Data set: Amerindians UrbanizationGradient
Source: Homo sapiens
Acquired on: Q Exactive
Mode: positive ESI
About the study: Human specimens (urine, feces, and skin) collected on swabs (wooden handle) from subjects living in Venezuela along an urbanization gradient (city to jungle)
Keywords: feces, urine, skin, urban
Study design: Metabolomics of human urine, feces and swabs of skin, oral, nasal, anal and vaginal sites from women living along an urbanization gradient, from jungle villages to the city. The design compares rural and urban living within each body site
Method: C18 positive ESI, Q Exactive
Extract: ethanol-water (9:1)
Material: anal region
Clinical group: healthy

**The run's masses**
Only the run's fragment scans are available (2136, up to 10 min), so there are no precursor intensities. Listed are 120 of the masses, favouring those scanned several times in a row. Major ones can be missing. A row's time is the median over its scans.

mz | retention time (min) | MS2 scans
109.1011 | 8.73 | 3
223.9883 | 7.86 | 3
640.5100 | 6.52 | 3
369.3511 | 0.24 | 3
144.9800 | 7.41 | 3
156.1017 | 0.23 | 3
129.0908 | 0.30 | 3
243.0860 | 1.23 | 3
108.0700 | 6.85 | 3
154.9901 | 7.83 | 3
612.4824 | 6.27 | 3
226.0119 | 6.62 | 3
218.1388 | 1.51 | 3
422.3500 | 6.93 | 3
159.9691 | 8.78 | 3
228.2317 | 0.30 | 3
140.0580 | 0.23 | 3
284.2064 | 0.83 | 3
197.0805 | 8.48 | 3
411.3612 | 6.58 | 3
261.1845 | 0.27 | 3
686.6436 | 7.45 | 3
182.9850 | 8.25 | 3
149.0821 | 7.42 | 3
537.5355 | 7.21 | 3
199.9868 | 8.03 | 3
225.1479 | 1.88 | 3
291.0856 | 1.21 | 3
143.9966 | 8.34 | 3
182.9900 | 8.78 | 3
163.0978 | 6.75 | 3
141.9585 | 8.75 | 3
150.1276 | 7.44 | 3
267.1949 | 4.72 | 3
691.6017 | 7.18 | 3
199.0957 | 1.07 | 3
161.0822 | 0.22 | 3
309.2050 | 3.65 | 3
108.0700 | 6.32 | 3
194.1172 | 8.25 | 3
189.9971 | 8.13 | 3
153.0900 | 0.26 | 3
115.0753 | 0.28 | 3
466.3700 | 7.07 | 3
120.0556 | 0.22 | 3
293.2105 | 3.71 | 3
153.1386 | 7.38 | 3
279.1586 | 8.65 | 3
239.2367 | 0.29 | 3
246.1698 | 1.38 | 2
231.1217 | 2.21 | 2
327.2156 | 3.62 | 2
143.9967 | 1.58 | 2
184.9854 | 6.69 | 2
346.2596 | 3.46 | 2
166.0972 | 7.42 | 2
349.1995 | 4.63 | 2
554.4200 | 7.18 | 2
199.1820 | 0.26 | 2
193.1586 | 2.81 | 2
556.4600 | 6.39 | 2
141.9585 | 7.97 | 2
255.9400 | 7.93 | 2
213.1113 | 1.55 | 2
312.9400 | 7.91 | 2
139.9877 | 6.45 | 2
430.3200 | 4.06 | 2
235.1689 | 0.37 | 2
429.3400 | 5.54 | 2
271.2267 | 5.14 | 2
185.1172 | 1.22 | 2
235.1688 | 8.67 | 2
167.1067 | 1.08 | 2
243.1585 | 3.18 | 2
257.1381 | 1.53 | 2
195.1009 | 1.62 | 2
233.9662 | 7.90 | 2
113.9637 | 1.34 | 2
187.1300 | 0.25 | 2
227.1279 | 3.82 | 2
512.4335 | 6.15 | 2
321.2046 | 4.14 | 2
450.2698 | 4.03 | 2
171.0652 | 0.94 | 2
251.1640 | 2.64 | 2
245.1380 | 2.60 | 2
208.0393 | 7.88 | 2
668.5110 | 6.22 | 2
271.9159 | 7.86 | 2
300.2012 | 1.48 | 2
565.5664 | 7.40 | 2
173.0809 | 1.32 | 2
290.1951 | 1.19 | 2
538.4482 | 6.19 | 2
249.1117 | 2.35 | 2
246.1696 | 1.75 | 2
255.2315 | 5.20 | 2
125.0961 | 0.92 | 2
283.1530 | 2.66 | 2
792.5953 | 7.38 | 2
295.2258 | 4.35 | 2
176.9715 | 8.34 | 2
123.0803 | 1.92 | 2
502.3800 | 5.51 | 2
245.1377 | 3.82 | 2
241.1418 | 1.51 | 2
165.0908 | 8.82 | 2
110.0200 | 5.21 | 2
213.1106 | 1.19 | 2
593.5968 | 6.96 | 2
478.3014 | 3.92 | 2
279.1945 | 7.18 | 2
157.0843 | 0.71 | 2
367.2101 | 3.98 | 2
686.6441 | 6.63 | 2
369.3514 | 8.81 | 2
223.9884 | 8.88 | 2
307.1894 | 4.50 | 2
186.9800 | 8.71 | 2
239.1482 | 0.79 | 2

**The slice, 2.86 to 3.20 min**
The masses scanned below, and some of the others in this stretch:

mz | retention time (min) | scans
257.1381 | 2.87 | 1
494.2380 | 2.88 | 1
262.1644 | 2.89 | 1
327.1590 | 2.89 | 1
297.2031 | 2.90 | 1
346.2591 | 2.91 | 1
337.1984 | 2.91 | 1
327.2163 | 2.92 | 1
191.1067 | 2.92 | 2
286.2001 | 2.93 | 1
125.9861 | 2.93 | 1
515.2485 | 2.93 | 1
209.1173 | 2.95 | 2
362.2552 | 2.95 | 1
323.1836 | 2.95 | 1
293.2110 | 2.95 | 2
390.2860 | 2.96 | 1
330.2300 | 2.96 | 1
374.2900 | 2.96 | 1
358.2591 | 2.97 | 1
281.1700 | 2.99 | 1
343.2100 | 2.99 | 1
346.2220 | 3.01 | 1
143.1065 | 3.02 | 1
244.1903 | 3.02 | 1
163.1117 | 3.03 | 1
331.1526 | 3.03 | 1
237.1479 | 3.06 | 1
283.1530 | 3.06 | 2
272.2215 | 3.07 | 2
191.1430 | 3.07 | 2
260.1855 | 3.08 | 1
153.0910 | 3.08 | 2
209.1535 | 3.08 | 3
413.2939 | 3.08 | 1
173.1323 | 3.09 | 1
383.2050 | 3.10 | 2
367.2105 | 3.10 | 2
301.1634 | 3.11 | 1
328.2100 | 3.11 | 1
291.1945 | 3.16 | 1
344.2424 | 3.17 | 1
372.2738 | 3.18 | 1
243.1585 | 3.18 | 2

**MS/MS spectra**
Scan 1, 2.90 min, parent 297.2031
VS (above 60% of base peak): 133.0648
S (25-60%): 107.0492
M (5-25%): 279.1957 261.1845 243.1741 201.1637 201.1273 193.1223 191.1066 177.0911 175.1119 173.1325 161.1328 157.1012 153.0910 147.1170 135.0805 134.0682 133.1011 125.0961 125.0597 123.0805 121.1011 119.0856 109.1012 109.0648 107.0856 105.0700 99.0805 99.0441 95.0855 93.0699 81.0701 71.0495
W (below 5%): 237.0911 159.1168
Best ion formula, uncertain: C17H29O4+. Confidence 0.75.
Annotated peaks: 279.1957: C17H27O3+; 261.1845: C17H25O2+; 243.1741: C17H23O+; 201.1637: C15H21+; 201.1273: C14H17O+; 193.1223: C12H17O2+; 161.1328: C12H17+; 159.1168: C12H15+; 157.1012: C12H13+; 153.0910: C9H13O2+; 147.1170: C11H15+; 135.0805: C9H11O+; 133.0648: C9H9O+; 125.0597: C7H9O2+; 119.0856: C9H11+; 109.1012: C8H13+; 109.0648: C7H9O+; 107.0856: C8H11+; 107.0492: C7H7O+; 105.0700: C8H9+; 99.0805: C6H11O+; 99.0441: C5H7O2+; 95.0855: C7H11+; 93.0699: C7H9+; 81.0701: C6H9+; 71.0495: C4H7O+

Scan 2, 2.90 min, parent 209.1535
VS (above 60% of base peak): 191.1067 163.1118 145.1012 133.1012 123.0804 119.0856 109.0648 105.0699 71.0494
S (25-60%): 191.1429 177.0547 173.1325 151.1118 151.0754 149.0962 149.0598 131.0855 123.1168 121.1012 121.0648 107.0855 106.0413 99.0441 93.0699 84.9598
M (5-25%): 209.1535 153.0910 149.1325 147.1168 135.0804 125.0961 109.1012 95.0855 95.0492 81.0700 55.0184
Likely formula C13H20O2 ([M+H]+, ion C13H21O2+). Confidence 0.75.
Possible structures for C13H20O2 [M+H]+ (probability): 0.08 CC(=O)C=CC12OC1(C)CCCC2(C)C; 0.05 CC(=O)C=CC1C(C)=CC(O)CC1(C)C; 0.05 CC(=O)C=CC1C(C)=CCC(O)C1(C)C; 0.82 something else
Annotated peaks: 209.1535: C13H21O2+ (precursor); 191.1429: C13H19O+; 173.1325: C13H17+; 163.1118: C11H15O+; 153.0910: C9H13O2+; 151.1118: C10H15O+; 151.0754: C9H11O2+; 149.1325: C11H17+; 149.0962: C10H13O+; 147.1168: C11H15+; 145.1012: C11H13+; 135.0804: C9H11O+; 131.0855: C10H11+; 123.1168: C9H15+; 121.0648: C8H9O+; 119.0856: C9H11+; 109.1012: C8H13+; 109.0648: C7H9O+; 107.0855: C8H11+; 106.0413: C7H6O+•; 105.0699: C8H9+; 99.0441: C5H7O2+; 95.0855: C7H11+; 95.0492: C6H7O+; 93.0699: C7H9+; 81.0700: C6H9+; 71.0494: C4H7O+; 55.0184: C3H3O+

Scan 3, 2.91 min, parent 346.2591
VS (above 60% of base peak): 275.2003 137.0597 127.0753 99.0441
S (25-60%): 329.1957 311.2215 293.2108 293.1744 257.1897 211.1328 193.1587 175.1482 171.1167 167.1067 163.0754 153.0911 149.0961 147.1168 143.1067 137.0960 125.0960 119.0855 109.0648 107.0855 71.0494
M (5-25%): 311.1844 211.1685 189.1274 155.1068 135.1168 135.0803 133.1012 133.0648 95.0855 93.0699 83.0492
Likely formula C18H32O5 ([M+NH4]+, ion C18H36NO5+). Confidence 0.88.
Annotated peaks: 311.2215: C18H31O4+; 293.2108: C18H29O3+; 275.2003: C18H27O2+; 257.1897: C18H25O+; 211.1685: C13H23O2+; 189.1274: C13H17O+; 175.1482: C13H19+; 171.1167: C13H15+; 167.1067: C10H15O2+; 163.0754: C10H11O2+; 155.1068: C9H15O2+; 153.0911: C9H13O2+; 149.0961: C10H13O+; 147.1168: C11H15+; 143.1067: C8H15O2+; 137.0960: C9H13O+; 137.0597: C8H9O2+; 135.1168: C10H15+; 135.0803: C9H11O+; 133.0648: C9H9O+; 127.0753: C7H11O2+; 119.0855: C9H11+; 109.0648: C7H9O+; 107.0855: C8H11+; 99.0441: C5H7O2+; 95.0855: C7H11+; 93.0699: C7H9+; 83.0492: C5H7O+; 71.0494: C4H7O+

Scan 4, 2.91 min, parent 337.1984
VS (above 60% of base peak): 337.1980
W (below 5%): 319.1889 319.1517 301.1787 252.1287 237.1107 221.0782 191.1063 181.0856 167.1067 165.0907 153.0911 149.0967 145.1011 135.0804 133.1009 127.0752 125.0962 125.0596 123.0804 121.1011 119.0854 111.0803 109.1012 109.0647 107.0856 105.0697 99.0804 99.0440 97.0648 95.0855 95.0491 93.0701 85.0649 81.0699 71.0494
Best ion formula, uncertain: C17H30NaO5+. Another ion of the same compound would help confirm this. Confidence 0.88.
Annotated peaks: 337.1980: C17H30NaO5+ (precursor); 319.1889: C17H28NaO4+; 237.1107: C11H18NaO4+; 221.0782: C10H14NaO4+; 181.0856: C10H13O3+; 167.1067: C10H15O2+; 165.0907: C10H13O2+; 153.0911: C9H13O2+; 149.0967: C10H13O+; 145.1011: C11H13+; 135.0804: C9H11O+; 127.0752: C7H11O2+; 125.0596: C7H9O2+; 119.0854: C9H11+; 111.0803: C7H11O+; 109.1012: C8H13+; 109.0647: C7H9O+; 107.0856: C8H11+; 105.0697: C8H9+; 99.0804: C6H11O+; 99.0440: C5H7O2+; 97.0648: C6H9O+; 95.0855: C7H11+; 95.0491: C6H7O+; 93.0701: C7H9+; 85.0649: C5H9O+; 81.0699: C6H9+; 71.0494: C4H7O+

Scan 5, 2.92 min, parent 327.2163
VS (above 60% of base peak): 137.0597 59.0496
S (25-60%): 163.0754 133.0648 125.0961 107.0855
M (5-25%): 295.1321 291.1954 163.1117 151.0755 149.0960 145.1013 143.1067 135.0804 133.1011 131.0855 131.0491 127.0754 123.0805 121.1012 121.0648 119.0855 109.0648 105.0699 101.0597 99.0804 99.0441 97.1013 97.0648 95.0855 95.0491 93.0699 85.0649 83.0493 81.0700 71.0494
Likely formula C18H30O5 ([M+H]+, ion C18H31O5+). Confidence 0.82.
Annotated peaks: 291.1954: C18H27O3+; 163.1117: C11H15O+; 163.0754: C10H11O2+; 151.0755: C9H11O2+; 149.0960: C10H13O+; 145.1013: C11H13+; 143.1067: C8H15O2+; 137.0597: C8H9O2+; 135.0804: C9H11O+; 133.0648: C9H9O+; 131.0855: C10H11+; 131.0491: C9H7O+; 127.0754: C7H11O2+; 121.0648: C8H9O+; 119.0855: C9H11+; 109.0648: C7H9O+; 107.0855: C8H11+; 105.0699: C8H9+; 101.0597: C5H9O2+; 99.0804: C6H11O+; 99.0441: C5H7O2+; 97.1013: C7H13+; 97.0648: C6H9O+; 95.0855: C7H11+; 95.0491: C6H7O+; 93.0699: C7H9+; 85.0649: C5H9O+; 83.0493: C5H7O+; 81.0700: C6H9+; 71.0494: C4H7O+; 59.0496: C3H7O+

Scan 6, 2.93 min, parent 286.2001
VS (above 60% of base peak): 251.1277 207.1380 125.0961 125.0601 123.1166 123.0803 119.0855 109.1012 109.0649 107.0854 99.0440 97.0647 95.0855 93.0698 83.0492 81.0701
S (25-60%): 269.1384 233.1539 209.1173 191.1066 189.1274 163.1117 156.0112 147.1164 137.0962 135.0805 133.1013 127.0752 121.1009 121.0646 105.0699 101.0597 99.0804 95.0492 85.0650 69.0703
Best ion formula, uncertain: C15H28NO4+. Confidence 0.63.
Annotated peaks: 233.1539: C15H21O2+; 209.1173: C12H17O3+; 207.1380: C13H19O2+; 191.1066: C12H15O2+; 189.1274: C13H17O+; 147.1164: C11H15+; 137.0962: C9H13O+; 135.0805: C9H11O+; 127.0752: C7H11O2+; 125.0601: C7H9O2+; 123.1166: C9H15+; 121.0646: C8H9O+; 119.0855: C9H11+; 109.1012: C8H13+; 109.0649: C7H9O+; 107.0854: C8H11+; 105.0699: C8H9+; 101.0597: C5H9O2+; 99.0804: C6H11O+; 99.0440: C5H7O2+; 97.0647: C6H9O+; 95.0855: C7H11+; 95.0492: C6H7O+; 93.0698: C7H9+; 85.0650: C5H9O+; 83.0492: C5H7O+; 81.0701: C6H9+; 69.0703: C5H9+

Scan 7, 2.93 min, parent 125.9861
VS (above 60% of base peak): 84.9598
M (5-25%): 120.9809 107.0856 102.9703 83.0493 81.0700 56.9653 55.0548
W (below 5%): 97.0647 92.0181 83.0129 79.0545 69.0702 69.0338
Probably not a sample metabolite as such: calcium adduct ion, CaC3H4NO2+. Confidence 0.65.

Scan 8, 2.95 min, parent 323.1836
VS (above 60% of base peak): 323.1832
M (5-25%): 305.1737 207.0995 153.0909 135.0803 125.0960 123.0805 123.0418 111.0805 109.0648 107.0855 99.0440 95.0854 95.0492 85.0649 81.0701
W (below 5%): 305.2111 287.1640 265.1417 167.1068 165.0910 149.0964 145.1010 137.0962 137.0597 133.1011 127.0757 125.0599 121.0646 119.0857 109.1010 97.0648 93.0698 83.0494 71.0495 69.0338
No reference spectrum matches. Formula: undetermined. Precursor loses H2O to 305.1737, 2 H2O to 287.1640. Fragments with one fitting formula: 149.0964 C10H13O+, 145.1010 C11H13+, 137.0962 C9H13O+, 127.0757 C7H11O2+, 125.0599 C7H9O2+, 119.0857 C9H11+, 111.0805 C7H11O+, 109.1010 C8H13+, 107.0855 C8H11+, 97.0648 C6H9O+, 95.0854 C7H11+, 95.0492 C6H7O+, 93.0698 C7H9+, 85.0649 C5H9O+, 83.0494 C5H7O+, 81.0701 C6H9+, 71.0495 C4H7O+, 69.0338 C4H5O+.

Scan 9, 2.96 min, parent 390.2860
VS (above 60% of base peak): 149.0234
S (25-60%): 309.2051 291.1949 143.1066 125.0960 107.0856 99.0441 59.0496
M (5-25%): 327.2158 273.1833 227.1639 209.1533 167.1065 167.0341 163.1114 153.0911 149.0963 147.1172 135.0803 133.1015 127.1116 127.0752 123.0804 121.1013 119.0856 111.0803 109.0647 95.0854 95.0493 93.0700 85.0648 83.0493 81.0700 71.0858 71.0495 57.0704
Best ion formula, uncertain: C20H40NO6+. A better scan would help confirm this. Confidence 0.89.
Annotated peaks: 327.2158: C18H31O5+; 309.2051: C18H29O4+; 291.1949: C18H27O3+; 227.1639: C13H23O3+; 209.1533: C13H21O2+; 167.1065: C10H15O2+; 167.0341: C8H7O4+; 163.1114: C11H15O+; 153.0911: C9H13O2+; 149.0963: C10H13O+; 149.0234: C8H5O3+; 147.1172: C11H15+; 143.1066: C8H15O2+; 135.0803: C9H11O+; 127.1116: C8H15O+; 127.0752: C7H11O2+; 119.0856: C9H11+; 111.0803: C7H11O+; 109.0647: C7H9O+; 107.0856: C8H11+; 99.0441: C5H7O2+; 95.0854: C7H11+; 95.0493: C6H7O+; 93.0700: C7H9+; 85.0648: C5H9O+; 83.0493: C5H7O+; 81.0700: C6H9+; 71.0858: C5H11+; 71.0495: C4H7O+; 59.0496: C3H7O+; 57.0704: C4H9+

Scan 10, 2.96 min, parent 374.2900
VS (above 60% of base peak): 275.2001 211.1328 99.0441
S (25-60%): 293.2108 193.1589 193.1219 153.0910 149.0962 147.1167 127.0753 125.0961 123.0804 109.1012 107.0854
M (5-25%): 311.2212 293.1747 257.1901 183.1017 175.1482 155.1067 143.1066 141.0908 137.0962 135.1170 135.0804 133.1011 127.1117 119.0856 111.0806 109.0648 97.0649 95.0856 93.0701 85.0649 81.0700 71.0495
Best ion formula, uncertain: C20H40NO5+. The call may need more than this one scan. Confidence 0.54.
Annotated peaks: 311.2212: C18H31O4+; 293.2108: C18H29O3+; 275.2001: C18H27O2+; 257.1901: C18H25O+; 193.1589: C13H21O+; 193.1219: C12H17O2+; 183.1017: C10H15O3+; 175.1482: C13H19+; 155.1067: C9H15O2+; 153.0910: C9H13O2+; 149.0962: C10H13O+; 147.1167: C11H15+; 143.1066: C8H15O2+; 141.0908: C8H13O2+; 137.0962: C9H13O+; 135.1170: C10H15+; 135.0804: C9H11O+; 127.1117: C8H15O+; 127.0753: C7H11O2+; 119.0856: C9H11+; 111.0806: C7H11O+; 109.1012: C8H13+; 109.0648: C7H9O+; 107.0854: C8H11+; 99.0441: C5H7O2+; 97.0649: C6H9O+; 95.0856: C7H11+; 93.0701: C7H9+; 85.0649: C5H9O+; 81.0700: C6H9+; 71.0495: C4H7O+

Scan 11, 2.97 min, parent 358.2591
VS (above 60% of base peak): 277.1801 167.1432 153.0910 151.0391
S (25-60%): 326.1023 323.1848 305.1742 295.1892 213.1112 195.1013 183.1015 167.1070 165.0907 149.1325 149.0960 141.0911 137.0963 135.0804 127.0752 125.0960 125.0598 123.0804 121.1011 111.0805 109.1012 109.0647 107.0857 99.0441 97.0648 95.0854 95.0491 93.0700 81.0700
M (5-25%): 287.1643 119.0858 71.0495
Likely formula C19H32O5 ([M+NH4]+, ion C19H36NO5+). Confidence 0.79.
Annotated peaks: 295.1892: C17H27O4+; 277.1801: C17H25O3+; 213.1112: C11H17O4+; 195.1013: C11H15O3+; 183.1015: C10H15O3+; 167.1432: C11H19O+; 167.1070: C10H15O2+; 165.0907: C10H13O2+; 153.0910: C9H13O2+; 151.0391: C8H7O3+; 149.1325: C11H17+; 149.0960: C10H13O+; 141.0911: C8H13O2+; 137.0963: C9H13O+; 135.0804: C9H11O+; 127.0752: C7H11O2+; 125.0598: C7H9O2+; 119.0858: C9H11+; 111.0805: C7H11O+; 109.1012: C8H13+; 109.0647: C7H9O+; 107.0857: C8H11+; 99.0441: C5H7O2+; 97.0648: C6H9O+; 95.0854: C7H11+; 95.0491: C6H7O+; 93.0700: C7H9+; 81.0700: C6H9+; 71.0495: C4H7O+

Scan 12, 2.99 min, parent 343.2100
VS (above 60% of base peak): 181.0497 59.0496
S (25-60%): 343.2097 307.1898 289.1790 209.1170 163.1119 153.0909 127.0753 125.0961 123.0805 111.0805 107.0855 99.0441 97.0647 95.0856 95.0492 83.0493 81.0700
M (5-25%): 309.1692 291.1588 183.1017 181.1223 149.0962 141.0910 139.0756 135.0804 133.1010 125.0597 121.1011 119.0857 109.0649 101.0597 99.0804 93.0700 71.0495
Likely formula C18H30O6 ([M+H]+, ion C18H31O6+). Confidence 0.80.
Annotated peaks: 343.2097: C18H31O6+ (precursor); 309.1692: C17H25O5+; 307.1898: C18H27O4+; 291.1588: C17H23O4+; 289.1790: C18H25O3+; 209.1170: C12H17O3+; 183.1017: C10H15O3+; 181.1223: C11H17O2+; 181.0497: C9H9O4+; 163.1119: C11H15O+; 153.0909: C9H13O2+; 149.0962: C10H13O+; 141.0910: C8H13O2+; 139.0756: C8H11O2+; 135.0804: C9H11O+; 127.0753: C7H11O2+; 125.0597: C7H9O2+; 119.0857: C9H11+; 111.0805: C7H11O+; 109.0649: C7H9O+; 107.0855: C8H11+; 101.0597: C5H9O2+; 99.0804: C6H11O+; 99.0441: C5H7O2+; 97.0647: C6H9O+; 95.0856: C7H11+; 95.0492: C6H7O+; 93.0700: C7H9+; 83.0493: C5H7O+; 81.0700: C6H9+; 71.0495: C4H7O+; 59.0496: C3H7O+

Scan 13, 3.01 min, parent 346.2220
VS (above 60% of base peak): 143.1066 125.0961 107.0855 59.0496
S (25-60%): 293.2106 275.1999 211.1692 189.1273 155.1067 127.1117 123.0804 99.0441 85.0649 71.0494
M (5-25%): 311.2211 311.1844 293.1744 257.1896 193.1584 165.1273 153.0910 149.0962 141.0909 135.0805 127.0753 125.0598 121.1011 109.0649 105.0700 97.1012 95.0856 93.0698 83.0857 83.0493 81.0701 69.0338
Likely formula C17H28O6 ([M+NH4]+, ion C17H32NO6+). Confidence 0.85.
Annotated peaks: 311.1844: C17H27O5+; 293.1744: C17H25O4+; 211.1692: C13H23O2+; 193.1584: C13H21O+; 189.1273: C13H17O+; 165.1273: C11H17O+; 155.1067: C9H15O2+; 153.0910: C9H13O2+; 149.0962: C10H13O+; 143.1066: C8H15O2+; 141.0909: C8H13O2+; 135.0805: C9H11O+; 127.1117: C8H15O+; 127.0753: C7H11O2+; 125.0598: C7H9O2+; 109.0649: C7H9O+; 107.0855: C8H11+; 105.0700: C8H9+; 99.0441: C5H7O2+; 97.1012: C7H13+; 95.0856: C7H11+; 93.0698: C7H9+; 85.0649: C5H9O+; 83.0857: C6H11+; 83.0493: C5H7O+; 81.0701: C6H9+; 71.0494: C4H7O+; 69.0338: C4H5O+; 59.0496: C3H7O+

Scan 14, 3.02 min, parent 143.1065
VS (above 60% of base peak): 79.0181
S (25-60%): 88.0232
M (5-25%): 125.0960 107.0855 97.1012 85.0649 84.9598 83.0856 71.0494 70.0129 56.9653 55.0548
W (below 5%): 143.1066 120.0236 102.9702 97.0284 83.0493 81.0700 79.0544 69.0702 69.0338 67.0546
Likely formula C8H14O2 ([M+H]+, ion C8H15O2+). Much of the strong signal is not assigned to this ion.

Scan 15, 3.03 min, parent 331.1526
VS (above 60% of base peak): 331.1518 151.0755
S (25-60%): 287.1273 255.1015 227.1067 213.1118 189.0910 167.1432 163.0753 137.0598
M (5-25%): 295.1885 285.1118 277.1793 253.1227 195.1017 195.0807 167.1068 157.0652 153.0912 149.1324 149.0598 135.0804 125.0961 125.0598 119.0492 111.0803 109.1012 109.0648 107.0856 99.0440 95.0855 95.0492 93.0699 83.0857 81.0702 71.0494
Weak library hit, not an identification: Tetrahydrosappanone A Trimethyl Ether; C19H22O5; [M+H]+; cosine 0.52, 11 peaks. Formula candidates: C19H23O5+ 0.84. Assuming C19H23O5+: assigned product ions: 287.1273 C17H19O4+, 285.1118 C17H17O4+, 255.1015 C16H15O3+, 253.1227 C17H17O2+, 227.1067 C15H15O2+, 213.1118 C11H17O4+, 195.1017 C11H15O3+, 195.0807 C14H11O+, 189.0910 C12H13O2+, 167.1432 C11H19O+, 167.1068 C10H15O2+, 163.0753 C10H11O2+, 157.0652 C11H9O+, 153.0912 C9H13O2+, 151.0755 C9H11O2+, 149.1324 C11H17+, 149.0598 C9H9O2+, 137.0598 C8H9O2+, 135.0804 C9H11O+, 125.0598 C7H9O2+, 119.0492 C8H7O+, 111.0803 C7H11O+, 109.1012 C8H13+, 109.0648 C7H9O+, 107.0856 C8H11+, 99.0440 C5H7O2+, 95.0855 C7H11+, 95.0492 C6H7O+, 93.0699 C7H9+, 83.0857 C6H11+, 81.0702 C6H9+, 71.0494 C4H7O+. Precursor loses C2H6O to 285.1118.

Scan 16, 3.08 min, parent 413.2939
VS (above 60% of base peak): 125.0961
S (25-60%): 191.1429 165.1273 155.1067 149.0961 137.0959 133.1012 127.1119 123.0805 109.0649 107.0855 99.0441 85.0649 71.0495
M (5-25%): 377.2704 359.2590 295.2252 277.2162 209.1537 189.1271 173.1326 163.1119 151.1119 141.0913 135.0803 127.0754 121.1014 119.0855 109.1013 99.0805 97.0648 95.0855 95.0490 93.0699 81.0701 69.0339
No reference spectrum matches. Formula: undetermined. Fragments with one fitting formula: 173.1326 C13H17+, 163.1119 C11H15O+, 155.1067 C9H15O2+, 151.1119 C10H15O+, 149.0961 C10H13O+, 141.0913 C8H13O2+, 127.1119 C8H15O+, 127.0754 C7H11O2+, 119.0855 C9H11+, 109.1013 C8H13+, 109.0649 C7H9O+, 107.0855 C8H11+, 99.0805 C6H11O+, 99.0441 C5H7O2+, 97.0648 C6H9O+, 95.0855 C7H11+, 93.0699 C7H9+, 85.0649 C5H9O+, 81.0701 C6H9+, 71.0495 C4H7O+, 69.0339 C4H5O+.

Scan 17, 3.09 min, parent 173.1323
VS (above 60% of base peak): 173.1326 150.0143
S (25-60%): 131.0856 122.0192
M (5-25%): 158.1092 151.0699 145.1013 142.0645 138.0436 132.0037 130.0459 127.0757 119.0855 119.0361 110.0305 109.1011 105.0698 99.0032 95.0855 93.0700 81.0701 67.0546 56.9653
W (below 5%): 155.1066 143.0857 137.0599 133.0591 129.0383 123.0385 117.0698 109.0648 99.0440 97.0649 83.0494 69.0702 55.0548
Best ion formula, uncertain: C13H17+. Much of the strong signal is not assigned to this ion.

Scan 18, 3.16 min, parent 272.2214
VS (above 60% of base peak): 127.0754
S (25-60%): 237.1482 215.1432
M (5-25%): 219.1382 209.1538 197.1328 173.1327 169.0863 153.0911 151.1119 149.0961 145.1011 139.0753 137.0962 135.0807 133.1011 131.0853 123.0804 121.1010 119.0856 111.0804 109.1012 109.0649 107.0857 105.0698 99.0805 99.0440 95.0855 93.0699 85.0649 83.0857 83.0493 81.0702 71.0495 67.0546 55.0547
Likely formula C15H26O3 ([M+NH4]+, ion C15H30NO3+). Confidence 0.81.
Annotated peaks: 209.1538: C13H21O2+; 173.1327: C13H17+; 149.0961: C10H13O+; 145.1011: C11H13+; 139.0753: C8H11O2+; 137.0962: C9H13O+; 135.0807: C9H11O+; 131.0853: C10H11+; 127.0754: C7H11O2+; 119.0856: C9H11+; 111.0804: C7H11O+; 109.1012: C8H13+; 109.0649: C7H9O+; 107.0857: C8H11+; 105.0698: C8H9+; 99.0805: C6H11O+; 99.0440: C5H7O2+; 95.0855: C7H11+; 93.0699: C7H9+; 85.0649: C5H9O+; 83.0857: C6H11+; 83.0493: C5H7O+; 81.0702: C6H9+; 71.0495: C4H7O+; 67.0546: C5H7+; 55.0547: C4H7+

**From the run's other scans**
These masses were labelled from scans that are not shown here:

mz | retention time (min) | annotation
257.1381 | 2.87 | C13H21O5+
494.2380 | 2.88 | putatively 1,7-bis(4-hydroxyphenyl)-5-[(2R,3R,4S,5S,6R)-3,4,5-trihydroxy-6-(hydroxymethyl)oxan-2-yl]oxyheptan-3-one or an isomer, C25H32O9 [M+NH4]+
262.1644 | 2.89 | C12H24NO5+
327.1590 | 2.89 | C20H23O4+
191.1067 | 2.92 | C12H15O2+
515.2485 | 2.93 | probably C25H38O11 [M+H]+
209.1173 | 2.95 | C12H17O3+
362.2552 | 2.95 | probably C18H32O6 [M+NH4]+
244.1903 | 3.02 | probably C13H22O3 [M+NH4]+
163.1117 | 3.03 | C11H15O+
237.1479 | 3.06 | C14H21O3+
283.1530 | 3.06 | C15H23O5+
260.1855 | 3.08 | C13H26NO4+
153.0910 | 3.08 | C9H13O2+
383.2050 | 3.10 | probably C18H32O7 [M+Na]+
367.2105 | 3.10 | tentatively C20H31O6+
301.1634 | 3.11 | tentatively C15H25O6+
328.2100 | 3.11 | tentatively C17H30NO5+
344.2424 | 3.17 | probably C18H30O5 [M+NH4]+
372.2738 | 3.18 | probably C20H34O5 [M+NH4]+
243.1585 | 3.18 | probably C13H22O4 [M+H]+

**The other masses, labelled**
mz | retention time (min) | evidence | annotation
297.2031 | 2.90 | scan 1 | tentatively C17H29O4+
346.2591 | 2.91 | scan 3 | probably C18H32O5 [M+NH4]+
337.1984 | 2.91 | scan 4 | tentatively C17H30NaO5+
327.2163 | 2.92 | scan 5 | probably C18H30O5 [M+H]+
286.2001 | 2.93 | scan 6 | tentatively C15H28NO4+
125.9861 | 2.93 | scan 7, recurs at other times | probably a calcium adduct ion (perhaps background, or a peak's tail)
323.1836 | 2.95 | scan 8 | unlabelled
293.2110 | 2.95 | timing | probably [M+H-2H2O]+ of the molecule that gives 346.2591 (C18H32O5)
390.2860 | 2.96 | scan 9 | tentatively C20H40NO6+
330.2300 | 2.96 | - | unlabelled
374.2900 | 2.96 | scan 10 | tentatively C20H40NO5+
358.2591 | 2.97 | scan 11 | probably C19H32O5 [M+NH4]+
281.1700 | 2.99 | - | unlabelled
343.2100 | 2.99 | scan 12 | probably C18H30O6 [M+H]+
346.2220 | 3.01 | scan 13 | probably C17H28O6 [M+NH4]+
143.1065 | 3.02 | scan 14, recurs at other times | probably C8H14O2 [M+H]+ (the spectrum may be mixed) (perhaps background, or a peak's tail)
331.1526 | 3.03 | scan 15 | unlabelled
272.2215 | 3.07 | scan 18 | probably C15H26O3 [M+NH4]+
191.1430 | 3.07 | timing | probably [M+H-2H2O]+ of the molecule that gives 244.1903 (C13H22O3)
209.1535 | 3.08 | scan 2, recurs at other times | probably C13H20O2 [M+H]+ (perhaps background, or a peak's tail)
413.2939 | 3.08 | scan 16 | unlabelled
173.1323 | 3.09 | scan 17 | tentatively C13H17+ (the spectrum may be mixed)
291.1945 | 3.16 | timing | probably [M+H-2H2O]+ of the molecule that gives 344.2424 (C18H30O5)

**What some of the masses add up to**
- At 2.91 min, 2 masses probably come from one molecule, C18H32O5: 346.2591 [M+NH4]+ and 293.2110 [M+H-2H2O]+.
- At 3.02 min, 2 masses probably come from one molecule, C13H22O3: 244.1903 [M+NH4]+ and 191.1430 [M+H-2H2O]+.
- At 3.17 min, 2 masses probably come from one molecule, C18H30O5: 344.2424 [M+NH4]+ and 291.1945 [M+H-2H2O]+.